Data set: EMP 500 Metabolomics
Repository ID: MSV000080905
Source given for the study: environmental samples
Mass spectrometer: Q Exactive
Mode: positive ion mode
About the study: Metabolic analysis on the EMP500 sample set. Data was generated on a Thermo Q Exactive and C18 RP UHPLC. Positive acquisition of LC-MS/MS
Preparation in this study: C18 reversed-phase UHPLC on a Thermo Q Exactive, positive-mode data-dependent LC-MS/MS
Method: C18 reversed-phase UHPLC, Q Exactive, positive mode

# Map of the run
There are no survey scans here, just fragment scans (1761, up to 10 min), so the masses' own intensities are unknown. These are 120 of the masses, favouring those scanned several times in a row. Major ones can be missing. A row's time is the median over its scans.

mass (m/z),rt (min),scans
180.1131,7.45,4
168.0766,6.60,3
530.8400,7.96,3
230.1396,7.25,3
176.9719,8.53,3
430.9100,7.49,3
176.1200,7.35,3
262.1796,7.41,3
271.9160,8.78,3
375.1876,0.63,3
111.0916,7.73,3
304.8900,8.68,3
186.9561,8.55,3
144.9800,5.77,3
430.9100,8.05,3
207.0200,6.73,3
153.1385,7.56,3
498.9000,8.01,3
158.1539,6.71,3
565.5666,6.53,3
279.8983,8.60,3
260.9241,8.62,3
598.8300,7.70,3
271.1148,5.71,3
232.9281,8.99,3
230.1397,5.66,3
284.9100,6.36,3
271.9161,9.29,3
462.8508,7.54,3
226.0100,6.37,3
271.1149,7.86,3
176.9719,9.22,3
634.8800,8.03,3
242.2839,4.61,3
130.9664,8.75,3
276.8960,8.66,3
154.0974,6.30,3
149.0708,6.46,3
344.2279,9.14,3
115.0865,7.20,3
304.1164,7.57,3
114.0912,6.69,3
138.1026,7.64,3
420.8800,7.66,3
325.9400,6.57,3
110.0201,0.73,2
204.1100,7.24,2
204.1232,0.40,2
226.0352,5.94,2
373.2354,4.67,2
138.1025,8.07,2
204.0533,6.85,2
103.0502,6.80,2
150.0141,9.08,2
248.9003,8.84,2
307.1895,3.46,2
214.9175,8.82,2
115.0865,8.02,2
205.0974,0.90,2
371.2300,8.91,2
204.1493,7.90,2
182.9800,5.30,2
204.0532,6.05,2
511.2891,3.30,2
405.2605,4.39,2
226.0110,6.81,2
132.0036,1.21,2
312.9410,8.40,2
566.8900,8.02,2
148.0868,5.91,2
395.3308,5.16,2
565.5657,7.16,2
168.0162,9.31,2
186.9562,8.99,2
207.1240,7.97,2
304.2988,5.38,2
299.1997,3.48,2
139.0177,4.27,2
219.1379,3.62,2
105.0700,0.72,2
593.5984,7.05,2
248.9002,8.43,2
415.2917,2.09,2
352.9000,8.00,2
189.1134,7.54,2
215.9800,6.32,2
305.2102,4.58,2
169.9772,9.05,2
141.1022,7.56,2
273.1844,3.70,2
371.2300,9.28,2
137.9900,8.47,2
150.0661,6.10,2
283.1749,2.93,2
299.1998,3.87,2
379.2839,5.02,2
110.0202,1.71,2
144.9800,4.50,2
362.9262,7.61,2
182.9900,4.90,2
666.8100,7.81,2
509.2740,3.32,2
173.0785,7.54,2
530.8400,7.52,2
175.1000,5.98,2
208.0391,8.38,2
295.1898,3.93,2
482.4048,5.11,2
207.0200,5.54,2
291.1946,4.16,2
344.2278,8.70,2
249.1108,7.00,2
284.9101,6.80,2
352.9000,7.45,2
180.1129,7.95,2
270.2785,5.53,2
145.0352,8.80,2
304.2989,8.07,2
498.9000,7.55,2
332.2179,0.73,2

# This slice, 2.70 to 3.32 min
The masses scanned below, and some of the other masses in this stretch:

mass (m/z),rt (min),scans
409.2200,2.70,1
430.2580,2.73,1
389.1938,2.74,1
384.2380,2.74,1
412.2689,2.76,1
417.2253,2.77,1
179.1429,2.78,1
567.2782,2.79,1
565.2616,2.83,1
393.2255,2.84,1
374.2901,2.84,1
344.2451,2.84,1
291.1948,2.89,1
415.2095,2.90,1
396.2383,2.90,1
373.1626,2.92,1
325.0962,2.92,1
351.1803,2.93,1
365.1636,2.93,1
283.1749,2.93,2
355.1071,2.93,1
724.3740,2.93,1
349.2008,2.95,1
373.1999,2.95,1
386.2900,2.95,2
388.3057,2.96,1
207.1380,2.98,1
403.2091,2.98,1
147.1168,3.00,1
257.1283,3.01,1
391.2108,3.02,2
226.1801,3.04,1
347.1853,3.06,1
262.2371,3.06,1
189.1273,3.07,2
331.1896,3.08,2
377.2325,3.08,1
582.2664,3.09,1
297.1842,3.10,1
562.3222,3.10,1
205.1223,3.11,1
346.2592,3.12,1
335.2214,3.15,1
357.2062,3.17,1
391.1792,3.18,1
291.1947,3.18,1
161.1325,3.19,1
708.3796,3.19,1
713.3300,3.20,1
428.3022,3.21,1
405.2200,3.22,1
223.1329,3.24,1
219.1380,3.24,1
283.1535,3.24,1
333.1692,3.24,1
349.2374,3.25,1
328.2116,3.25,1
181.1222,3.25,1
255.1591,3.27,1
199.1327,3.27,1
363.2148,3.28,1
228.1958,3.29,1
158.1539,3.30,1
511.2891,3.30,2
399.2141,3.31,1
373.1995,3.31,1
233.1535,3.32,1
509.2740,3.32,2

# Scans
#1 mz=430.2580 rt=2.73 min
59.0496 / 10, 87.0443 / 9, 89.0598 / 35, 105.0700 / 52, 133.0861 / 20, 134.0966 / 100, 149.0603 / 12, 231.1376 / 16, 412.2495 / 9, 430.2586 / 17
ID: Composition C25H36NO5+; not identified further.
Assigned peaks: 59.0496: C3H7O+; 87.0443: C4H7O2+; 105.0700: C8H9+; 134.0966: C9H12N+; 149.0603: C9H9O2+; 231.1376: C15H19O2+; 412.2495: C25H34NO4+ (H2O lost); 430.2586: C25H36NO5+ (precursor)

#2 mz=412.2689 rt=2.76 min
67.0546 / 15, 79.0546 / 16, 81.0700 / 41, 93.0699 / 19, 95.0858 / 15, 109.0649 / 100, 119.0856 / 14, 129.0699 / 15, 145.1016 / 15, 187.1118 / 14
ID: Composition C22H38NO6+; not identified further.
Assigned peaks: 67.0546: C5H7+; 79.0546: C6H7+; 81.0700: C6H9+; 93.0699: C7H9+; 95.0858: C7H11+; 109.0649: C7H9O+; 119.0856: C9H11+; 129.0699: C10H9+; 145.1016: C11H13+; 187.1118: C13H15O+

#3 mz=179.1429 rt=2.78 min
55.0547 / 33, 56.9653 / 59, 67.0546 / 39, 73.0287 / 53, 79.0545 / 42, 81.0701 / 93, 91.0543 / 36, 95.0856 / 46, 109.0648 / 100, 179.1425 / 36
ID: Composition C12H19O+; not identified further.
Assigned peaks: 55.0547: C4H7+; 67.0546: C5H7+; 79.0545: C6H7+; 81.0701: C6H9+ (C6H10O lost); 91.0543: C7H7+ (C5H12O lost); 95.0856: C7H11+ (C5H8O lost); 109.0648: C7H9O+ (C5H10 lost); 179.1425: C12H19O+ (precursor)

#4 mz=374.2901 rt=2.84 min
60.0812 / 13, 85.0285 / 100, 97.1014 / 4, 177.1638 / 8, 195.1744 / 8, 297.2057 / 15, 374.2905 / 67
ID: Level 3: CAR 13:0;O | C20H39NO5 | [M+H]+. The places of the oxygens and of any double bond are not determined.
Assigned peaks: 60.0812: C3H10N+; 85.0285: C4H5O2+; 97.1014: C7H13+; 177.1638: C13H21+; 195.1744: C13H23O+; 297.2057: C17H29O4+; 374.2905: C20H40NO5+ (precursor)

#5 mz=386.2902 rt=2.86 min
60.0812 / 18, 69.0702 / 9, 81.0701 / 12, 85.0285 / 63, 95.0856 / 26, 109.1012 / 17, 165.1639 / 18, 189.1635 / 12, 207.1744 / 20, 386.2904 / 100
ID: Fragments are those of a acylcarnitine. Mass fits CAR 14:1;O, C21H39NO5, as [M+H]+.
Assigned peaks: 60.0812: C3H10N+; 69.0702: C5H9+; 81.0701: C6H9+; 85.0285: C4H5O2+; 95.0856: C7H11+; 109.1012: C8H13+; 165.1639: C12H21+; 189.1635: C14H21+; 207.1744: C14H23O+; 386.2904: C21H40NO5+ (precursor)

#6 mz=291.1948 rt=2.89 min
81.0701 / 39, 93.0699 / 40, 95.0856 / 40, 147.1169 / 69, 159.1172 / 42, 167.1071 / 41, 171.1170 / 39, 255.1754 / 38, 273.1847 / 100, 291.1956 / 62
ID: Composition C18H27O3+; not identified further.
Candidates, with the chance of each: Ecklonialactone A, CCC1OC(=O)CCCCC=CCC=CC2C1CC1OC12 as [M+H]+ (0.07); CCC(O)C=CC1CCC(=O)C1CC=CCCCCC(=O)O as [M+H-H2O]+ (0.03); other (0.90)
Assigned peaks: 81.0701: C6H9+; 93.0699: C7H9+; 95.0856: C7H11+; 147.1169: C11H15+; 159.1172: C12H15+; 167.1071: C10H15O2+; 171.1170: C13H15+; 255.1754: C18H23O+ (2 H2O lost); 273.1847: C18H25O2+ (H2O lost); 291.1956: C18H27O3+ (precursor)

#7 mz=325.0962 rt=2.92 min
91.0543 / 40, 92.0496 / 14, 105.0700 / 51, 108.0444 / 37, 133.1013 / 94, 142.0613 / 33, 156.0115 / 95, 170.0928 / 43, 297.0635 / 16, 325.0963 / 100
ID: Ion C13H17N4O4S+, likely [M+H]+ of C13H16N4O4S; structure open. Likely class: Benzene and substituted derivatives.
Assigned peaks: 91.0543: C7H7+; 92.0496: C6H6N+; 105.0700: C8H9+; 108.0444: C6H6NO+; 133.1013: C10H13+; 142.0613: C5H8N3O2+; 156.0115: C6H6NO2S+; 170.0928: C7H12N3O2+; 297.0635: C11H13N4O4S+ (C2H4 lost); 325.0963: C13H17N4O4S+ (precursor)

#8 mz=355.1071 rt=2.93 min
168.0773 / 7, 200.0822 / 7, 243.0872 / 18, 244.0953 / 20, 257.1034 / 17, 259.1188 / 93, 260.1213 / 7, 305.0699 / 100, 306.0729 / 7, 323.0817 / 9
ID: Ion C14H19N4O5S+, likely [M+H]+ of C14H18N4O5S; structure open.
Assigned peaks: 168.0773: C7H10N3O2+; 200.0822: C11H10N3O+; 243.0872: C12H11N4O2+; 244.0953: C12H12N4O2+•; 257.1034: C13H13N4O2+; 259.1188: C13H15N4O2+ (CH4O3S lost); 305.0699: C13H13N4O3S+; 323.0817: C13H15N4O4S+ (CH4O lost)

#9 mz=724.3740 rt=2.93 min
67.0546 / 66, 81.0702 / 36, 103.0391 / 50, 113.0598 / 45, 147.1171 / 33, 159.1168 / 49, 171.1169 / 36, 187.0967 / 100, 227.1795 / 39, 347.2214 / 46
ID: Low-mass fragments fit 171.1169 C13H15+, 159.1168 C12H15+, 147.1171 C11H15+, 103.0391 C4H7O3+, 81.0702 C6H9+, 67.0546 C5H7+. Formula candidates: C33H58NO16+, score 0.33.

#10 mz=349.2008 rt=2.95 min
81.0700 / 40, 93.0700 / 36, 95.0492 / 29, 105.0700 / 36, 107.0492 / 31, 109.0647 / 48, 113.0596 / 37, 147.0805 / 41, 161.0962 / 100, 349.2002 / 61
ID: Composition C20H29O5+; not identified further.
Assigned peaks: 81.0700: C6H9+; 93.0700: C7H9+; 95.0492: C6H7O+; 105.0700: C8H9+; 107.0492: C7H7O+; 109.0647: C7H9O+; 113.0596: C6H9O2+; 147.0805: C10H11O+; 161.0962: C11H13O+; 349.2002: C20H29O5+ (precursor)

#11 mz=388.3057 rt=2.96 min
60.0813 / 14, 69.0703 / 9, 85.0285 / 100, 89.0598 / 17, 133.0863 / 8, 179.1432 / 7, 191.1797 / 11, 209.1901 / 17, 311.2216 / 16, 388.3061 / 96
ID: [M+H]+ of CAR 14:0;O, C21H41NO5 (rule-based lipid annotation).
Assigned peaks: 60.0813: C3H10N+; 69.0703: C5H9+; 85.0285: C4H5O2+; 179.1432: C12H19O+; 191.1797: C14H23+; 209.1901: C14H25O+; 311.2216: C18H31O4+; 388.3061: C21H42NO5+ (precursor)

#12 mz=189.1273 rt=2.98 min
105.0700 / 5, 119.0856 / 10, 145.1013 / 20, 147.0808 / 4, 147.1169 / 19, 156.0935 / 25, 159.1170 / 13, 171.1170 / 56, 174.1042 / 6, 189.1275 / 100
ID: Composition C13H17O+; not identified further.
Assigned peaks: 105.0700: C8H9+ (C5H8O lost); 119.0856: C9H11+ (C4H6O lost); 145.1013: C11H13+ (C2H4O lost); 147.0808: C10H11O+ (C3H6 lost); 147.1169: C11H15+ (C2H2O lost); 156.0935: C12H12+•; 159.1170: C12H15+ (CH2O lost); 171.1170: C13H15+ (H2O lost); 174.1042: C12H14O+•; 189.1275: C13H17O+ (precursor)

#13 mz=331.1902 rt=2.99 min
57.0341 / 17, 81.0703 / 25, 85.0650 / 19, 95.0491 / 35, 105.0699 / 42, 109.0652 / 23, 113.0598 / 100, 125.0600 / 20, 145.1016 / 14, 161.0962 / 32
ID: Ion C20H27O4+, likely [M+H]+ of C20H26O4; structure open.
Assigned peaks: 57.0341: C3H5O+; 81.0703: C6H9+; 85.0650: C5H9O+; 95.0491: C6H7O+; 105.0699: C8H9+; 109.0652: C7H9O+; 113.0598: C6H9O2+; 125.0600: C7H9O2+; 145.1016: C11H13+; 161.0962: C11H13O+

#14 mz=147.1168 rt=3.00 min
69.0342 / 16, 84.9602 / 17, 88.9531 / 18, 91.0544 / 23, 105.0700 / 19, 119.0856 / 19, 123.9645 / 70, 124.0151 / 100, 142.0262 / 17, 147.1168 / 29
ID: Composition C11H15+; not identified further. This scan alone may not settle the call. Much of the strong signal is not assigned to this ion.

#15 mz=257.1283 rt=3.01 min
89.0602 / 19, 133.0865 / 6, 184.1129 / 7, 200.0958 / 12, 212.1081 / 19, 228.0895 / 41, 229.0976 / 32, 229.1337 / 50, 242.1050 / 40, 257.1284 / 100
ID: Composition C15H17N2O2+; not identified further.
Assigned peaks: 184.1129: C13H14N+ (C2H3NO2 lost); 200.0958: C12H12N2O+•; 212.1081: C14H14NO+ (CH3NO lost); 228.0895: C13H12N2O2+•; 229.0976: C13H13N2O2+ (C2H4 lost); 229.1337: C14H17N2O+ (CO lost); 242.1050: C14H14N2O2+•; 257.1284: C15H17N2O2+ (precursor)

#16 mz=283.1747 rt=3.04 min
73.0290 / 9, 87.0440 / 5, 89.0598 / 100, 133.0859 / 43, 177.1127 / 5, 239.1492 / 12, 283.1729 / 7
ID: Neutral formula C12H26O7 ([M+H]+); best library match Hexaethylene glycol, SMILES OCCOCCOCCOCCOCCOCCO. (Organic oxygen compounds / Organooxygen compounds).
Assigned peaks: 87.0440: C4H7O2+; 89.0598: C4H9O2+ (*CCOCCO); 133.0859: C6H13O3+ (*CCOCCOCCO); 177.1127: C8H17O4+ (*CCOCCOCCOCCO); 239.1492: C10H23O6+ (C2H4O lost); 283.1729: C12H27O7+ (precursor)

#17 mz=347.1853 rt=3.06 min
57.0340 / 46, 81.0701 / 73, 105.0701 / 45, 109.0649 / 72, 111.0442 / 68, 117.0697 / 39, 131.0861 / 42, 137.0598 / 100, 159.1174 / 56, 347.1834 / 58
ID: Composition C20H27O5+; not identified further.
Assigned peaks: 57.0340: C3H5O+; 81.0701: C6H9+; 105.0701: C8H9+; 109.0649: C7H9O+; 111.0442: C6H7O2+; 117.0697: C9H9+; 131.0861: C10H11+; 137.0598: C8H9O2+; 159.1174: C12H15+; 347.1834: C20H27O5+ (precursor)

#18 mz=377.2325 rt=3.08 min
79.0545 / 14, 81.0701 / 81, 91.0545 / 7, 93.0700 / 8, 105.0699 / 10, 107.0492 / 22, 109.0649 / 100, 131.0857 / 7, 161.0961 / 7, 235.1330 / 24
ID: Composition C22H33O5+; not identified further.
Assigned peaks: 79.0545: C6H7+; 81.0701: C6H9+; 91.0545: C7H7+; 93.0700: C7H9+; 105.0699: C8H9+; 107.0492: C7H7O+; 109.0649: C7H9O+; 131.0857: C10H11+; 161.0961: C11H13O+; 235.1330: C14H19O3+

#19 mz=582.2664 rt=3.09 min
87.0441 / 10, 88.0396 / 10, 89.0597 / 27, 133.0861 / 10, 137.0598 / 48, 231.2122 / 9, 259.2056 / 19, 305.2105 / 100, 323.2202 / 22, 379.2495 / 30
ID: Low-mass fragments fit 89.0597 C4H9O2+, 88.0396 C3H6NO2+, 87.0441 C4H7O2+.

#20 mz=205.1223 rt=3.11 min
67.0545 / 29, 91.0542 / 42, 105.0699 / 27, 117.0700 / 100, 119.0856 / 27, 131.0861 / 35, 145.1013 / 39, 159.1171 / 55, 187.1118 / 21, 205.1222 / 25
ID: Composition C13H17O2+; not identified further.
Assigned peaks: 67.0545: C5H7+; 91.0542: C7H7+; 105.0699: C8H9+; 117.0700: C9H9+ (C4H8O2 lost); 119.0856: C9H11+ (C4H6O2 lost); 131.0861: C10H11+ (C3H6O2 lost); 145.1013: C11H13+ (C2H4O2 lost); 159.1171: C12H15+ (CH2O2 lost); 187.1118: C13H15O+ (H2O lost); 205.1222: C13H17O2+ (precursor)

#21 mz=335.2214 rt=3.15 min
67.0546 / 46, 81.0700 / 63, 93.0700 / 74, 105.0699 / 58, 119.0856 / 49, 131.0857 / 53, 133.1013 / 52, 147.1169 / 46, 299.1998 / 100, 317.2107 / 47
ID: Composition C20H31O4+; not identified further.
Assigned peaks: 67.0546: C5H7+; 81.0700: C6H9+; 93.0700: C7H9+; 105.0699: C8H9+; 119.0856: C9H11+; 131.0857: C10H11+; 133.1013: C10H13+; 147.1169: C11H15+; 299.1998: C20H27O2+ (2 H2O lost); 317.2107: C20H29O3+ (H2O lost)

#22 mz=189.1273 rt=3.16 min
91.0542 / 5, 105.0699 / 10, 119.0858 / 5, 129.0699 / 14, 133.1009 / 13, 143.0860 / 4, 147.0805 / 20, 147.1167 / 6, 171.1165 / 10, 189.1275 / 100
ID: Composition C13H17O+; not identified further.
Assigned peaks: 91.0542: C7H7+ (C6H10O lost); 105.0699: C8H9+ (C5H8O lost); 119.0858: C9H11+ (C4H6O lost); 129.0699: C10H9+ (C3H8O lost); 133.1009: C10H13+ (C3H4O lost); 143.0860: C11H11+ (C2H6O lost); 147.0805: C10H11O+ (C3H6 lost); 147.1167: C11H15+ (C2H2O lost); 171.1165: C13H15+ (H2O lost); 189.1275: C13H17O+ (precursor)

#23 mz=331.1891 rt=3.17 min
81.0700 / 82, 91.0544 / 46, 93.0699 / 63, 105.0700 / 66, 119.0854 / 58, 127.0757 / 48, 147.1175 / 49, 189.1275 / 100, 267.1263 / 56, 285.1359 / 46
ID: Composition C20H27O4+; not identified further.
Assigned peaks: 81.0700: C6H9+; 91.0544: C7H7+; 93.0699: C7H9+; 105.0700: C8H9+; 119.0854: C9H11+; 127.0757: C7H11O2+; 147.1175: C11H15+; 189.1275: C13H17O+

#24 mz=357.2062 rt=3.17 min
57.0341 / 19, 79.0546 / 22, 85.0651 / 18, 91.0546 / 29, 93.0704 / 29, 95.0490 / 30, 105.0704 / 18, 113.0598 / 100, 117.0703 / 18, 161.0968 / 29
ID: Ion formula probably C22H29O4+.
Assigned peaks: 57.0341: C3H5O+; 79.0546: C6H7+; 85.0651: C5H9O+; 91.0546: C7H7+; 93.0704: C7H9+; 95.0490: C6H7O+; 105.0704: C8H9+; 113.0598: C6H9O2+; 117.0703: C9H9+; 161.0968: C11H13O+

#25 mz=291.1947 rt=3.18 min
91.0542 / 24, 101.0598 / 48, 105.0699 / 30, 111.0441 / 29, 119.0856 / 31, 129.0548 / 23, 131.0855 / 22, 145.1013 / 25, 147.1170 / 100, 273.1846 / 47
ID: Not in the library, but it fragments like FA 20:4;O offset by -30.0470 = -C2H6. Likely C18H26O3, observed as [M+H]+. The scaffold is a hypothesis.
Assigned peaks: 91.0542: C7H7+; 101.0598: C5H9O2+; 105.0699: C8H9+; 111.0441: C6H7O2+; 119.0856: C9H11+; 129.0548: C6H9O3+; 131.0855: C10H11+; 145.1013: C11H13+; 147.1170: C11H15+; 273.1846: C18H25O2+ (H2O lost)

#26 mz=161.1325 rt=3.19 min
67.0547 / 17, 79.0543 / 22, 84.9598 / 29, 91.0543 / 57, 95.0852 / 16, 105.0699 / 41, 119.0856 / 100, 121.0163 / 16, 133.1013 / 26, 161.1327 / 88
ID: Composition C12H17+; not identified further.
Assigned peaks: 67.0547: C5H7+ (C7H10 lost); 79.0543: C6H7+ (C6H10 lost); 91.0543: C7H7+ (C5H10 lost); 95.0852: C7H11+ (C5H6 lost); 105.0699: C8H9+ (C4H8 lost); 119.0856: C9H11+ (C3H6 lost); 133.1013: C10H13+ (C2H4 lost); 161.1327: C12H17+ (precursor)

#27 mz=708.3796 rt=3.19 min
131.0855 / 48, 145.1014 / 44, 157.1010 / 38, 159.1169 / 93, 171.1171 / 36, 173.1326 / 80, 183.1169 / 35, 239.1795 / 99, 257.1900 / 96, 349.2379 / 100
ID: Ion C33H58NO15+, likely [M+NH4]+ of C33H54O15; structure open.
Assigned peaks: 131.0855: C10H11+; 145.1014: C11H13+; 157.1010: C12H13+; 159.1169: C12H15+; 171.1171: C13H15+; 173.1326: C13H17+; 183.1169: C14H15+; 239.1795: C18H23+; 257.1900: C18H25O+; 349.2379: C21H33O4+

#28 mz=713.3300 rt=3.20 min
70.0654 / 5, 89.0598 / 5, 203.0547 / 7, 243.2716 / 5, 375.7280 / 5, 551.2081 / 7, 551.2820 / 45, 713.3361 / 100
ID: Elutes with scan 27, and together they fit one molecule, C33H54O15, as [M+NH4]+ there and [M+Na]+ here. Without that clue: Precursor loses C6H10O5 to 551.2820. Low-mass fragments fit 89.0598 C4H9O2+, 70.0654 C4H8N+.

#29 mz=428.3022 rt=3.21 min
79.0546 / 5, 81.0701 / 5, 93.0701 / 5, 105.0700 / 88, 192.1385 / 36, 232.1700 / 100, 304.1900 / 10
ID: Ion formula probably C23H42NO6+. This scan alone may not settle the call.
Assigned peaks: 79.0546: C6H7+; 81.0701: C6H9+; 93.0701: C7H9+; 105.0700: C8H9+; 192.1385: C12H18NO+; 232.1700: C15H22NO+

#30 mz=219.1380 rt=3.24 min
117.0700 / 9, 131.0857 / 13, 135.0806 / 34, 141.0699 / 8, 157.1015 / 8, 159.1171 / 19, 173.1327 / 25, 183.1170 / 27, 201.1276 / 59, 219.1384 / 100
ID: Composition C14H19O2+; not identified further.
Assigned peaks: 117.0700: C9H9+; 131.0857: C10H11+ (C4H8O2 lost); 135.0806: C9H11O+ (C5H8O lost); 141.0699: C11H9+; 157.1015: C12H13+ (C2H6O2 lost); 159.1171: C12H15+ (C2H4O2 lost); 173.1327: C13H17+ (CH2O2 lost); 183.1170: C14H15+ (2 H2O lost); 201.1276: C14H17O+ (H2O lost); 219.1384: C14H19O2+ (precursor)

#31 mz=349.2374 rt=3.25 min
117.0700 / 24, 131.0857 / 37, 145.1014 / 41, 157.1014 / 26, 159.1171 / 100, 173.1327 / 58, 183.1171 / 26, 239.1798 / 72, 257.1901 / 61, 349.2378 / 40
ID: Composition C21H33O4+; not identified further.
Assigned peaks: 117.0700: C9H9+; 131.0857: C10H11+; 145.1014: C11H13+; 157.1014: C12H13+; 159.1171: C12H15+; 173.1327: C13H17+; 183.1171: C14H15+; 239.1798: C18H23+; 257.1901: C18H25O+ (C3H8O3 lost); 349.2378: C21H33O4+ (precursor)

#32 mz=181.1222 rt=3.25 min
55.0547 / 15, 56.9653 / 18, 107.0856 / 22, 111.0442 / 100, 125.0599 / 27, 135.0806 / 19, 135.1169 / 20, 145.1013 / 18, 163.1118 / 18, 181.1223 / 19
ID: Composition C11H17O2+; not identified further.
Assigned peaks: 55.0547: C4H7+; 107.0856: C8H11+ (C3H6O2 lost); 111.0442: C6H7O2+ (C5H10 lost); 125.0599: C7H9O2+ (C4H8 lost); 135.0806: C9H11O+ (C2H6O lost); 135.1169: C10H15+ (CH2O2 lost); 145.1013: C11H13+ (2 H2O lost); 163.1118: C11H15O+ (H2O lost); 181.1223: C11H17O2+ (precursor)

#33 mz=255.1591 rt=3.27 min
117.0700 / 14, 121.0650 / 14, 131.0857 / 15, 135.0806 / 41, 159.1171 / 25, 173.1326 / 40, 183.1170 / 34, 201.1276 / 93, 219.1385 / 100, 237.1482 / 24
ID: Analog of Isolactarorufin (CC1(C)CC2C(C1)C(C)(O)C13CC1(COC3=O)C2O); mass difference -12.0000, -C. Formula C14H22O4, [M+H]+. The link is tentative.
Assigned peaks: 117.0700: C9H9+; 121.0650: C8H9O+; 131.0857: C10H11+; 135.0806: C9H11O+; 159.1171: C12H15+; 173.1326: C13H17+; 183.1170: C14H15+; 201.1276: C14H17O+ (3 H2O lost); 219.1385: C14H19O2+ (2 H2O lost); 237.1482: C14H21O3+ (H2O lost)

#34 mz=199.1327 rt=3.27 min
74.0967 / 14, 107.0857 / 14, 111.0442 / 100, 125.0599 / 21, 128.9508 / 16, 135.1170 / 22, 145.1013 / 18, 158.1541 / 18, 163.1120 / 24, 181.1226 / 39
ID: Composition C11H19O3+; not identified further.
Assigned peaks: 107.0857: C8H11+ (C3H8O3 lost); 111.0442: C6H7O2+ (C5H12O lost); 125.0599: C7H9O2+ (C4H10O lost); 135.1170: C10H15+ (CH2O2 + H2O lost); 145.1013: C11H13+ (3 H2O lost); 163.1120: C11H15O+ (2 H2O lost); 181.1226: C11H17O2+ (H2O lost)

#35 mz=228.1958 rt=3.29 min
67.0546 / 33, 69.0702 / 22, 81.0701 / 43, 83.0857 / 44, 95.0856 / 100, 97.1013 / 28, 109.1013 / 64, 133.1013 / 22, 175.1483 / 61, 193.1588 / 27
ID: Composition C13H26NO2+; not identified further. Likely class: Fatty Acyls.
Assigned peaks: 67.0546: C5H7+; 69.0702: C5H9+; 81.0701: C6H9+; 83.0857: C6H11+; 95.0856: C7H11+; 97.1013: C7H13+; 109.1013: C8H13+; 133.1013: C10H13+; 175.1483: C13H19+ (2 H2O + NH3 lost); 193.1588: C13H21O+ (H2O + NH3 lost)

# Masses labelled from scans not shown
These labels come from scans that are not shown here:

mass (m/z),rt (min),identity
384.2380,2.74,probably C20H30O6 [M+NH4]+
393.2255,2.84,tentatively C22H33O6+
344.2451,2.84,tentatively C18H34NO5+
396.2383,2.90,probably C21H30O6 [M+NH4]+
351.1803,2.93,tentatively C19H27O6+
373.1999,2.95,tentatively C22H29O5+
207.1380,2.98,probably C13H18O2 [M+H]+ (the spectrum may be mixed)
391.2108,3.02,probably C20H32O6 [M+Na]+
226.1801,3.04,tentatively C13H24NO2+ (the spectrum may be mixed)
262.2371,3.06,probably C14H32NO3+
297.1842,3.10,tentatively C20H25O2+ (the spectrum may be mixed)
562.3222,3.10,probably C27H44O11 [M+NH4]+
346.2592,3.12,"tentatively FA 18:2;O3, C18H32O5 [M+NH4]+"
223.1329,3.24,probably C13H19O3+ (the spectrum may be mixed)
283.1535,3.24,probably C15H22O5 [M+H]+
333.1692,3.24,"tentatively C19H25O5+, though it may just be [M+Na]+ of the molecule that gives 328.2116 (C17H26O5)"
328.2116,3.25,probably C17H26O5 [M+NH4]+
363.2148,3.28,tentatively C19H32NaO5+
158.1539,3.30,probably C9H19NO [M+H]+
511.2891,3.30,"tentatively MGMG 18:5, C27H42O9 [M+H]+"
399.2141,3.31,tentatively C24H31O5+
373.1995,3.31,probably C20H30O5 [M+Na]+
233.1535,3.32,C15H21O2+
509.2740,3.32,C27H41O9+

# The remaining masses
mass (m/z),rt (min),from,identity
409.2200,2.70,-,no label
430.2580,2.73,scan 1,C25H36NO5+
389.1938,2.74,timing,probably [M+Na]+ of the molecule that gives 384.2380 (C20H30O6)
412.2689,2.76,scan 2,C22H38NO6+
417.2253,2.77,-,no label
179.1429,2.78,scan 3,C12H19O+
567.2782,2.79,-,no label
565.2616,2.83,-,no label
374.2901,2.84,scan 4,"CAR 13:0;O, C20H39NO5 [M+H]+"
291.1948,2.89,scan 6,C18H27O3+
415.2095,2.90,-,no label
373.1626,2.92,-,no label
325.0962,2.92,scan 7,probably C13H16N4O4S [M+H]+
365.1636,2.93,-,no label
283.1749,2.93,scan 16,"putatively Hexaethylene glycol, C12H26O7 [M+H]+, usually a lab contaminant"
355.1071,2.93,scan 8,probably C14H18N4O5S [M+H]+
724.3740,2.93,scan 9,no label
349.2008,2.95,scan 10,C20H29O5+
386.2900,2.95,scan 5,"CAR 14:1;O, C21H39NO5 [M+H]+"
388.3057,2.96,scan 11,"CAR 14:0;O, C21H41NO5 [M+H]+"
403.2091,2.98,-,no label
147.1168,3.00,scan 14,probably C11H15+ (the spectrum may be mixed)
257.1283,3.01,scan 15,C15H17N2O2+
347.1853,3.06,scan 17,C20H27O5+
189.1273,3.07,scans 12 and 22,C13H17O+
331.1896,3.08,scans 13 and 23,probably C20H26O4 [M+H]+
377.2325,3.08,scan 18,C22H33O5+
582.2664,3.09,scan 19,no label
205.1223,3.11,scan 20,C13H17O2+
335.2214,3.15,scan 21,C20H31O4+
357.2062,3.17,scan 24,tentatively C22H29O4+
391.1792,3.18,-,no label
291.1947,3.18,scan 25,probably C18H26O3 [M+H]+
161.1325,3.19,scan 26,C12H17+
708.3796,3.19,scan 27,probably C33H54O15 [M+NH4]+
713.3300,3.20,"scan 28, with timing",probably [M+Na]+ of the molecule that gives 708.3796 (C33H54O15)
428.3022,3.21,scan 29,tentatively C23H42NO6+
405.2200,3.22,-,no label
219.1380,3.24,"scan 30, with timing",probably [M+H-2H2O]+ of the molecule that gives 255.1591 (C14H22O4)
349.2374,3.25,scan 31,C21H33O4+
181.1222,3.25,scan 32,C11H17O2+
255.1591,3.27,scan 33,probably C14H22O4 [M+H]+
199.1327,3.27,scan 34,C11H19O3+
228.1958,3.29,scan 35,C13H26NO2+

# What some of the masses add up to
- At 2.74 min, 2 masses probably come from one molecule, C20H30O6: 384.2380 [M+NH4]+ and 389.1938 [M+Na]+.
- At 3.19 min, 2 masses probably come from one molecule, C33H54O15: 708.3796 [M+NH4]+ and 713.3300 [M+Na]+.
- At 3.27 min, 2 masses probably come from one molecule, C14H22O4: 255.1591 [M+H]+ and 219.1380 [M+H-2H2O]+.